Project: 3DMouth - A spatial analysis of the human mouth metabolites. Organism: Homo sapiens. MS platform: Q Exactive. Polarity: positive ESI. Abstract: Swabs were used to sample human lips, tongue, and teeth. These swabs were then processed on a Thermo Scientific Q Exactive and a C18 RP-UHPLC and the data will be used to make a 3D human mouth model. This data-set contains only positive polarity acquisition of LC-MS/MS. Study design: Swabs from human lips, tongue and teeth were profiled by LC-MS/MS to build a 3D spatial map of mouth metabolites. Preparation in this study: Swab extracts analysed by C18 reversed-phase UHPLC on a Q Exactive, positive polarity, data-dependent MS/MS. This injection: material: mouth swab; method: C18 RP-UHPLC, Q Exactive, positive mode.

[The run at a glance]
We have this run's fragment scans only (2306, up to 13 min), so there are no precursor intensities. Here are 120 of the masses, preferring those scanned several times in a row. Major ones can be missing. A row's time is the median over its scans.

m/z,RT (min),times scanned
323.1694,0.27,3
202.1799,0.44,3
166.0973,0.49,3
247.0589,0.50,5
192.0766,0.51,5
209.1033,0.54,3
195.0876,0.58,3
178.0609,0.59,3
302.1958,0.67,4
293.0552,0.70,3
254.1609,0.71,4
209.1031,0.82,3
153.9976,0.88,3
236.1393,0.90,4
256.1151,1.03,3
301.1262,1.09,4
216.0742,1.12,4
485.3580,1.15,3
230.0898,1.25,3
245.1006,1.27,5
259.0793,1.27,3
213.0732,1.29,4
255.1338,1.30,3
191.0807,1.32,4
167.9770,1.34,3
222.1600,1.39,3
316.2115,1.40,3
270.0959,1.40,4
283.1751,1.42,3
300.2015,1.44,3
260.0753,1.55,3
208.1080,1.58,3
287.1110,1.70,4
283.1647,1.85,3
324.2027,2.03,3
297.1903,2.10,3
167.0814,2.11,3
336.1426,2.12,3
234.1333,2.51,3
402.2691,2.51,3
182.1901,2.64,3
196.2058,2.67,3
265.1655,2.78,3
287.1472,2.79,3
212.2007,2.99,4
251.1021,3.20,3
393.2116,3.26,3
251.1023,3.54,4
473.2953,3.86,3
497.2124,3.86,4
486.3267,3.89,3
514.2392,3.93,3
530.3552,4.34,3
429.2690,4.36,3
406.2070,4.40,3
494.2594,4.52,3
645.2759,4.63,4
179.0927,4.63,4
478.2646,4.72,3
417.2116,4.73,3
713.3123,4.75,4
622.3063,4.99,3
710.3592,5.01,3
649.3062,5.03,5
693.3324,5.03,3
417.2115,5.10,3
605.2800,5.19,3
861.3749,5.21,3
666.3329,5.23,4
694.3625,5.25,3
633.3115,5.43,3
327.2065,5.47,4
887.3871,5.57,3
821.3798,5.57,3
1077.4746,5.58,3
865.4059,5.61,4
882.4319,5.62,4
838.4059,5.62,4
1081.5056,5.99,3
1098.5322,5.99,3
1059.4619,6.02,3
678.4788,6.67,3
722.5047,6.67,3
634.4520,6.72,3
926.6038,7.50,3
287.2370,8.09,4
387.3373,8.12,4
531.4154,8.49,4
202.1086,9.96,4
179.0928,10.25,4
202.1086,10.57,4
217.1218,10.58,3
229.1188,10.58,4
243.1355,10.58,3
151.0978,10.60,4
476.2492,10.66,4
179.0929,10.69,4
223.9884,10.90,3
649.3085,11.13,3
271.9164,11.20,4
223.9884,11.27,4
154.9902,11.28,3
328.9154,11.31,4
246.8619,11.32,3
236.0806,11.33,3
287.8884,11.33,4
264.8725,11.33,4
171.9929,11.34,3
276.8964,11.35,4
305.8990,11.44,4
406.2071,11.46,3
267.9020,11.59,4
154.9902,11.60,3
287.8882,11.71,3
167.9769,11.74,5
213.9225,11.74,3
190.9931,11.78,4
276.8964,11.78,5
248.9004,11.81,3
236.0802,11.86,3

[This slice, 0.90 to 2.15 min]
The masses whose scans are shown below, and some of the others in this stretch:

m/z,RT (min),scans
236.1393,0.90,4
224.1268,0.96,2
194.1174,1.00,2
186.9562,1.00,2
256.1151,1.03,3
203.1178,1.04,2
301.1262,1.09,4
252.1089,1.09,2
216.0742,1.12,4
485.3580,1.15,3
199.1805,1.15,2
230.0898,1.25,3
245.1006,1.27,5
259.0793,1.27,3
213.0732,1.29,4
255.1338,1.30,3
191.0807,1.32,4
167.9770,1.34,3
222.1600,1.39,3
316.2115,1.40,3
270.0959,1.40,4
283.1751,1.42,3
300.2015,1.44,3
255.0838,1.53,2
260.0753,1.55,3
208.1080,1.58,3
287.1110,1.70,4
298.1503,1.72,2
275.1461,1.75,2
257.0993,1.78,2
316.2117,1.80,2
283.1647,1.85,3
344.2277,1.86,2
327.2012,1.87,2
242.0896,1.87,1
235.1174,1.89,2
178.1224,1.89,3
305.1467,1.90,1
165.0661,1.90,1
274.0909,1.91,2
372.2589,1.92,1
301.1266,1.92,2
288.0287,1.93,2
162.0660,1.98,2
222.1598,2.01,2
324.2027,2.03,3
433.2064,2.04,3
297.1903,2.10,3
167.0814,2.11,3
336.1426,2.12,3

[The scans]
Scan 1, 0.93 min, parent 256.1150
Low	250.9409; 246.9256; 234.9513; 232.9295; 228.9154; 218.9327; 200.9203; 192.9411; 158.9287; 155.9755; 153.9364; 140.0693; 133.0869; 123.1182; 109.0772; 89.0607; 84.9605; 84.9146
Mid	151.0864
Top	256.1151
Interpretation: The ion is C10H19NNaO5+. A better scan would help confirm this.

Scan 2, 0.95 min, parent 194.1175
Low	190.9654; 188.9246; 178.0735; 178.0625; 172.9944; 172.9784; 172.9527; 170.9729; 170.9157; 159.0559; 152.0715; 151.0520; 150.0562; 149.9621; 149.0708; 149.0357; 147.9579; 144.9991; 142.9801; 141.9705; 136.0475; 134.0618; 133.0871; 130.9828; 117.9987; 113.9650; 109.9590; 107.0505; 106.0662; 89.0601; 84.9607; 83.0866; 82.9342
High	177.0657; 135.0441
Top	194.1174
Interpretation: The ion is C11H16NO2+.

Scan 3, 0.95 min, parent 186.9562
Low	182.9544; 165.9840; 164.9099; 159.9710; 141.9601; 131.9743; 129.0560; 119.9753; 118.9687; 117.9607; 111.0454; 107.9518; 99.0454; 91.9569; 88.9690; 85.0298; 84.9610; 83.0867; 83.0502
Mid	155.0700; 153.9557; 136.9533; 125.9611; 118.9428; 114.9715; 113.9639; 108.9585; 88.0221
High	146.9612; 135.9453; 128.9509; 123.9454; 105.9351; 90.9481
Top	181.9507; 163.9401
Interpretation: Reads as inorganic or metal-containing ion.

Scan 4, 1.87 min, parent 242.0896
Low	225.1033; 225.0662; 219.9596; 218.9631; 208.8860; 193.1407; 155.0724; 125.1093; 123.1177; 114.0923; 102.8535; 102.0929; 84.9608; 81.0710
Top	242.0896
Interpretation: The ion is C11H13N3NaO2+. This ion alone may not settle the call.

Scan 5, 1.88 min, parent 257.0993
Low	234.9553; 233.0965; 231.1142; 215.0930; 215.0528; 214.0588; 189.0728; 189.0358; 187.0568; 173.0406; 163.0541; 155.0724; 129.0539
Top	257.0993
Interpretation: The ion is C10H18NaO6+. This ion alone may not settle the call.

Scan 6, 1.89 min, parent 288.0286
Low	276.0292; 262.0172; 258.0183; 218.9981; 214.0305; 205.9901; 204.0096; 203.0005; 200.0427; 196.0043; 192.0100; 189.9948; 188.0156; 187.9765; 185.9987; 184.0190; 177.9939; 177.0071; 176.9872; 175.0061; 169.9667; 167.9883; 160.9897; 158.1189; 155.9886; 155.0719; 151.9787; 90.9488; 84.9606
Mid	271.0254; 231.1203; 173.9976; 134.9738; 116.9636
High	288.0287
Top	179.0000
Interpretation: Probably not a sample metabolite as such: iron adduct ion, FeC10H16O6+.

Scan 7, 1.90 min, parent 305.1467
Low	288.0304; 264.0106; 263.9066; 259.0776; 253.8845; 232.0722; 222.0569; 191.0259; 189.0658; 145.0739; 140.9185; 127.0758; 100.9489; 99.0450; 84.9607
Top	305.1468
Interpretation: The ion is C14H22N2NaO4+. This ion alone may not settle the call.

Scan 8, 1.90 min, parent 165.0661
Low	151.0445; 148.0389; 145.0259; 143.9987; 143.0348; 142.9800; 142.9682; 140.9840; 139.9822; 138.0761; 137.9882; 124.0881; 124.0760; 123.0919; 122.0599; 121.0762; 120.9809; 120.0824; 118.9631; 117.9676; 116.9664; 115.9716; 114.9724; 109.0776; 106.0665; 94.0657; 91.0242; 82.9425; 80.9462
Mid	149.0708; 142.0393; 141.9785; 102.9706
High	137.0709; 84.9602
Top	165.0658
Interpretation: Ion formula probably C8H9N2O2+.

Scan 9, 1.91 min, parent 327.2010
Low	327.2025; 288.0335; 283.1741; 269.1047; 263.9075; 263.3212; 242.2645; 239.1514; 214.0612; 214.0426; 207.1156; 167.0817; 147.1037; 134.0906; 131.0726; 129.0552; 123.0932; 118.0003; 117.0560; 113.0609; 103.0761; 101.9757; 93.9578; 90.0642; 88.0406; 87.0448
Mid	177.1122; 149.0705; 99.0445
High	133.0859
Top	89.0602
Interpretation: Likely heptaethylene glycol, OCCOCCOCCOCCOCCOCCOCCO (C14H30O8, [M+H]+). A better scan would help confirm this.
Chance of each structure for C14H30O8 [M+H]+: heptaethylene glycol, OCCOCCOCCOCCOCCOCCOCCO: 0.78; something else: 0.22
Assigned peaks: 87.0448: C4H7O2+; 89.0602: C4H9O2+ from *CCOCCO; 99.0445: C5H7O2+; 103.0761: C5H11O2+; 177.1122: C8H17O4+ from *CCOCCOCCOCCO; 327.2025: C14H31O8+ (precursor)

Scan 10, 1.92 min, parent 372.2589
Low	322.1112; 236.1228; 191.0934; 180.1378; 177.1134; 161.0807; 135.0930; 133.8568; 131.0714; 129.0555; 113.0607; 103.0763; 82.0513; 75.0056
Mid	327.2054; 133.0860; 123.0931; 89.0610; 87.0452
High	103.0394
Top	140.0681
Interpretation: Ion formula probably C16H38NO8+. A better scan would help confirm this. Some main peaks are unassigned, so the spectrum may be mixed.

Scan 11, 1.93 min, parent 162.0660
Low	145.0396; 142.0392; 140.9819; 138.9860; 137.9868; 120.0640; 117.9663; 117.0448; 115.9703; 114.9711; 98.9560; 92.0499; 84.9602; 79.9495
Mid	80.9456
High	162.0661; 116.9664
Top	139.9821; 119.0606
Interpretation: Likely formula C8H7N3O ([M+H]+, ion C8H8N3O+). Some main peaks are unassigned, so the spectrum may be mixed.

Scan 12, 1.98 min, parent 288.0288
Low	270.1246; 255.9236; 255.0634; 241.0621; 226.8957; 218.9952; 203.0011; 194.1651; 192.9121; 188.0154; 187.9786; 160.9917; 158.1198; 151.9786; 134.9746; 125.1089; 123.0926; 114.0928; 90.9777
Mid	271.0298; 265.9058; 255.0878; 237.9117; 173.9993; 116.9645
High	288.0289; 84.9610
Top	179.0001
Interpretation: Probably not a sample metabolite as such: iron adduct ion, FeC10H16O6+. A better scan would help confirm this.

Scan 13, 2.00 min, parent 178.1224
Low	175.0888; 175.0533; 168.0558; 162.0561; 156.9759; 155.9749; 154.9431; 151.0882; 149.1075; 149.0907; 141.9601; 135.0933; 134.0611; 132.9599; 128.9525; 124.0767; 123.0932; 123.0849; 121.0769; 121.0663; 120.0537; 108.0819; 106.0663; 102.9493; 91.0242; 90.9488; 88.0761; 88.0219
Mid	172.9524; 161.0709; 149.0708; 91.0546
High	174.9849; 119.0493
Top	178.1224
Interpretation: The ion is C11H16NO+.

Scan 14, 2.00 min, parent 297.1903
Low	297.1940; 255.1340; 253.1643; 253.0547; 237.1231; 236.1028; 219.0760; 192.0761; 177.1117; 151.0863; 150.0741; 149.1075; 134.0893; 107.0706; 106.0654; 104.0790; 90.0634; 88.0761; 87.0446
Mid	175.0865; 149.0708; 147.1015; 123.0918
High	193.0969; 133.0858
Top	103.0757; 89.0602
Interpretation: Tentatively hexaethylene glycol monomethyl ether, COCCOCCOCCOCCOCCOCCO or a related isomer (C13H28O7, [M+H]+).
Chance of each structure for C13H28O7 [M+H]+: hexaethylene glycol monomethyl ether, COCCOCCOCCOCCOCCOCCO: 0.44; something else: 0.56
Assigned peaks: 87.0446: C4H7O2+; 89.0602: C4H9O2+; 103.0757: C5H11O2+ (C8H18O5 lost); 107.0706: C4H11O3+ (C9H18O4 lost); 147.1015: C7H15O3+ (C6H14O4 lost); 177.1117: C8H17O4+ (C5H12O3 lost); 297.1940: C13H29O7+ (precursor)

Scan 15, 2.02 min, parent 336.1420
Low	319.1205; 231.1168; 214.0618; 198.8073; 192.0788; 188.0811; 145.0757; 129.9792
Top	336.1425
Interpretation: Likely formula C16H19N5O2 ([M+Na]+, ion C16H19N5NaO2+).
Assigned peaks: 145.0757: C9H9N2+ (C7H10N3NaO2 lost); 188.0811: C10H13NaO2+•; 192.0788: C12H11NNa+ (C4H8N4O2 lost); 214.0618: C11H8N3O2+ (C5H11N2Na lost); 336.1425: C16H19N5NaO2+ (precursor)

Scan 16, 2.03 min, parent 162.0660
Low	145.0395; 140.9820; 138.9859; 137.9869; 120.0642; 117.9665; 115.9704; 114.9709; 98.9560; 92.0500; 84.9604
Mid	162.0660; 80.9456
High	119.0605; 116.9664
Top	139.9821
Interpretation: Likely formula C8H7N3O ([M+H]+, ion C8H8N3O+). Some main peaks are unassigned, so the spectrum may be mixed.

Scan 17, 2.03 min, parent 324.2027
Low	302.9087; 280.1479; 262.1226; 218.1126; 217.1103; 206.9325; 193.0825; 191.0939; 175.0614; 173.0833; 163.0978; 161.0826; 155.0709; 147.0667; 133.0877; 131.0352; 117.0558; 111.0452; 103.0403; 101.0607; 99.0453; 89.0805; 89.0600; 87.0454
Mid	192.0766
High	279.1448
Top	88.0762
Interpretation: Ion formula probably C14H30NO7+. A better scan would help confirm this.
Assigned peaks: 89.0600: C4H9O2+; 279.1448: C12H23O7+ (C2H7N lost)

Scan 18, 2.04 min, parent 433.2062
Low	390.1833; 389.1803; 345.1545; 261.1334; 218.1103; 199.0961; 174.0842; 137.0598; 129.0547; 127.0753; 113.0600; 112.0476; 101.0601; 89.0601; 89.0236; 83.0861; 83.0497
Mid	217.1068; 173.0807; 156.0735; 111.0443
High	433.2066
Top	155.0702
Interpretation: [M+H]+ of C20H32O10; best candidate, uncertain: 1,4,7,14,17,20-hexaoxacyclohexacosane-8,13,21,26-tetrone, O=C1CCCCC(=O)OCCOCCOC(=O)CCCCC(=O)OCCOCCO1.
Chance of each structure for C20H32O10 [M+H]+: 1,4,7,14,17,20-hexaoxacyclohexacosane-8,13,21,26-tetrone, O=C1CCCCC(=O)OCCOCCOC(=O)CCCCC(=O)OCCOCCO1: 0.67; something else: 0.33
Assigned peaks: 83.0497: C5H7O+; 111.0443: C6H7O2+; 127.0753: C7H11O2+; 129.0547: C6H9O3+; 173.0807: C8H13O4+; 217.1068: C10H17O5+; 389.1803: C18H29O9+ (C2H4O lost); 433.2066: C20H33O10+ (precursor)

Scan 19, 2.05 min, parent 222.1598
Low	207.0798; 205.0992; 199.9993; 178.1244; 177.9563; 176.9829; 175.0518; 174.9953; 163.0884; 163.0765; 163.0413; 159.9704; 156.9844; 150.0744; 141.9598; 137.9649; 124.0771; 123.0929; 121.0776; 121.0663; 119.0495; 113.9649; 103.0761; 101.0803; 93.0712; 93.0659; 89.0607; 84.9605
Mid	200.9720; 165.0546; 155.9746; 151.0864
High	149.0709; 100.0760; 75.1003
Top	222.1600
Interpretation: Likely formula C12H19N3O ([M+H]+, ion C12H20N3O+). A better scan would help confirm this.
Assigned peaks: 100.0760: C5H10NO+ (C7H10N2 lost); 119.0495: C8H7O+ (C4H13N3 lost); 149.0709: C8H9N2O+ (C4H11N lost); 151.0864: C8H11N2O+ (C4H9N lost); 222.1600: C12H20N3O+ (precursor)

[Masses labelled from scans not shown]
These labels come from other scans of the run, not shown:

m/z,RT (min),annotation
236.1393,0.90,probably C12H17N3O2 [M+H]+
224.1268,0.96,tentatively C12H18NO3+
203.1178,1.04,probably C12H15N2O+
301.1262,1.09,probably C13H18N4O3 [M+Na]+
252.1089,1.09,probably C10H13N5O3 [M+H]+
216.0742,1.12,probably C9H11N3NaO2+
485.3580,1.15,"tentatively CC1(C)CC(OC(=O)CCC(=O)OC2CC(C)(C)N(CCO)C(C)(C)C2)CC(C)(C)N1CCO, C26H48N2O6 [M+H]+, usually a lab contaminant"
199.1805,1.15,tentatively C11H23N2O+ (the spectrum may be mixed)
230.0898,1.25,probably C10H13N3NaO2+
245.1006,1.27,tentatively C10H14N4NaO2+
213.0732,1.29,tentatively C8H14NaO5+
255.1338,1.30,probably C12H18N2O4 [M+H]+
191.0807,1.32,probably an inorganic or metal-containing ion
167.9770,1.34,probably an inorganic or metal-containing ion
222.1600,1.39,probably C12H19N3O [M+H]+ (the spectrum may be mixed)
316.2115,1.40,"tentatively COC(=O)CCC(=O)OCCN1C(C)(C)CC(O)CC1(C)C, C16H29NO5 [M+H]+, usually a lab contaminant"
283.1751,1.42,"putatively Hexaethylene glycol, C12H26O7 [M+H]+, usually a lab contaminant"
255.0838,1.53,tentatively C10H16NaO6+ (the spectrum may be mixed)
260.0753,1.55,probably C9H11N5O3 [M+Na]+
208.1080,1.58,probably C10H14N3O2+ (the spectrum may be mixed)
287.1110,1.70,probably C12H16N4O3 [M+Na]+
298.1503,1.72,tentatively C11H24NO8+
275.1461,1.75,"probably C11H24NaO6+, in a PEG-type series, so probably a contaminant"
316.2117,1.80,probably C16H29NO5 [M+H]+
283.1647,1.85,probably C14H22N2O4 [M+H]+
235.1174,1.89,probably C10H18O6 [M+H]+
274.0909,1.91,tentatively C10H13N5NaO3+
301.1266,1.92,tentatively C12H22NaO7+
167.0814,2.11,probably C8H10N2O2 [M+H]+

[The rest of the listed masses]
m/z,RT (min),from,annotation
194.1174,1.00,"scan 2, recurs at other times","probably C11H16NO2+ (perhaps background, or a peak's tail)"
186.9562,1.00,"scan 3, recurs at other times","probably an inorganic or metal-containing ion (perhaps background, or a peak's tail)"
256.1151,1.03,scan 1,probably C10H19NNaO5+
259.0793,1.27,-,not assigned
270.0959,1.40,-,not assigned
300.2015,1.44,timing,"probably [M+NH4]+ of the molecule that gives 283.1751 (putatively Hexaethylene glycol), usually a lab contaminant"
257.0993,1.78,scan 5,probably C10H18NaO6+
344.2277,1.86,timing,"probably [M+NH4]+ of the molecule that gives 327.2012 (likely heptaethylene glycol), usually a lab contaminant"
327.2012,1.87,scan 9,"likely heptaethylene glycol, C14H30O8 [M+H]+, usually a lab contaminant"
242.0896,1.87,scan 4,probably C11H13N3NaO2+
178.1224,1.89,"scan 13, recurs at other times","probably C11H16NO+ (perhaps background, or a peak's tail)"
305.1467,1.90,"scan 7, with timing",probably [M+Na]+ of the molecule that gives 283.1647 (C14H22N2O4)
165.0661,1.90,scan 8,tentatively C8H9N2O2+
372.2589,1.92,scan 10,tentatively C16H38NO8+ (the spectrum may be mixed)
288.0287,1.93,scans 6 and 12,probably an iron adduct ion
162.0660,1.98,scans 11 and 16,probably C8H7N3O [M+H]+ (the spectrum may be mixed)
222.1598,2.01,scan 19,probably C12H19N3O [M+H]+
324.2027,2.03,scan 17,tentatively C14H30NO7+
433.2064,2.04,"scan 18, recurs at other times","tentatively 1,4,7,14,17,20-hexaoxacyclohexacosane-8,13,21,26-tetrone, C20H32O10 [M+H]+, usually a lab contaminant (perhaps background, or a peak's tail)"
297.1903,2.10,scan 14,"tentatively hexaethylene glycol monomethyl ether or an isomer, C13H28O7 [M+H]+, usually a lab contaminant"
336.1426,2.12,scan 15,probably C16H19N5O2 [M+Na]+

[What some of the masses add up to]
- At 1.42 min, 2 masses probably come from one molecule, putatively Hexaethylene glycol (C12H26O7), usually a lab contaminant: 283.1751 [M+H]+ and 300.2015 [M+NH4]+.
- At 1.85 min, 2 masses probably come from one molecule, C14H22N2O4: 283.1647 [M+H]+ and 305.1467 [M+Na]+.
- At 1.87 min, 2 masses probably come from one molecule, likely heptaethylene glycol (C14H30O8), usually a lab contaminant: 327.2012 [M+H]+ and 344.2277 [M+NH4]+.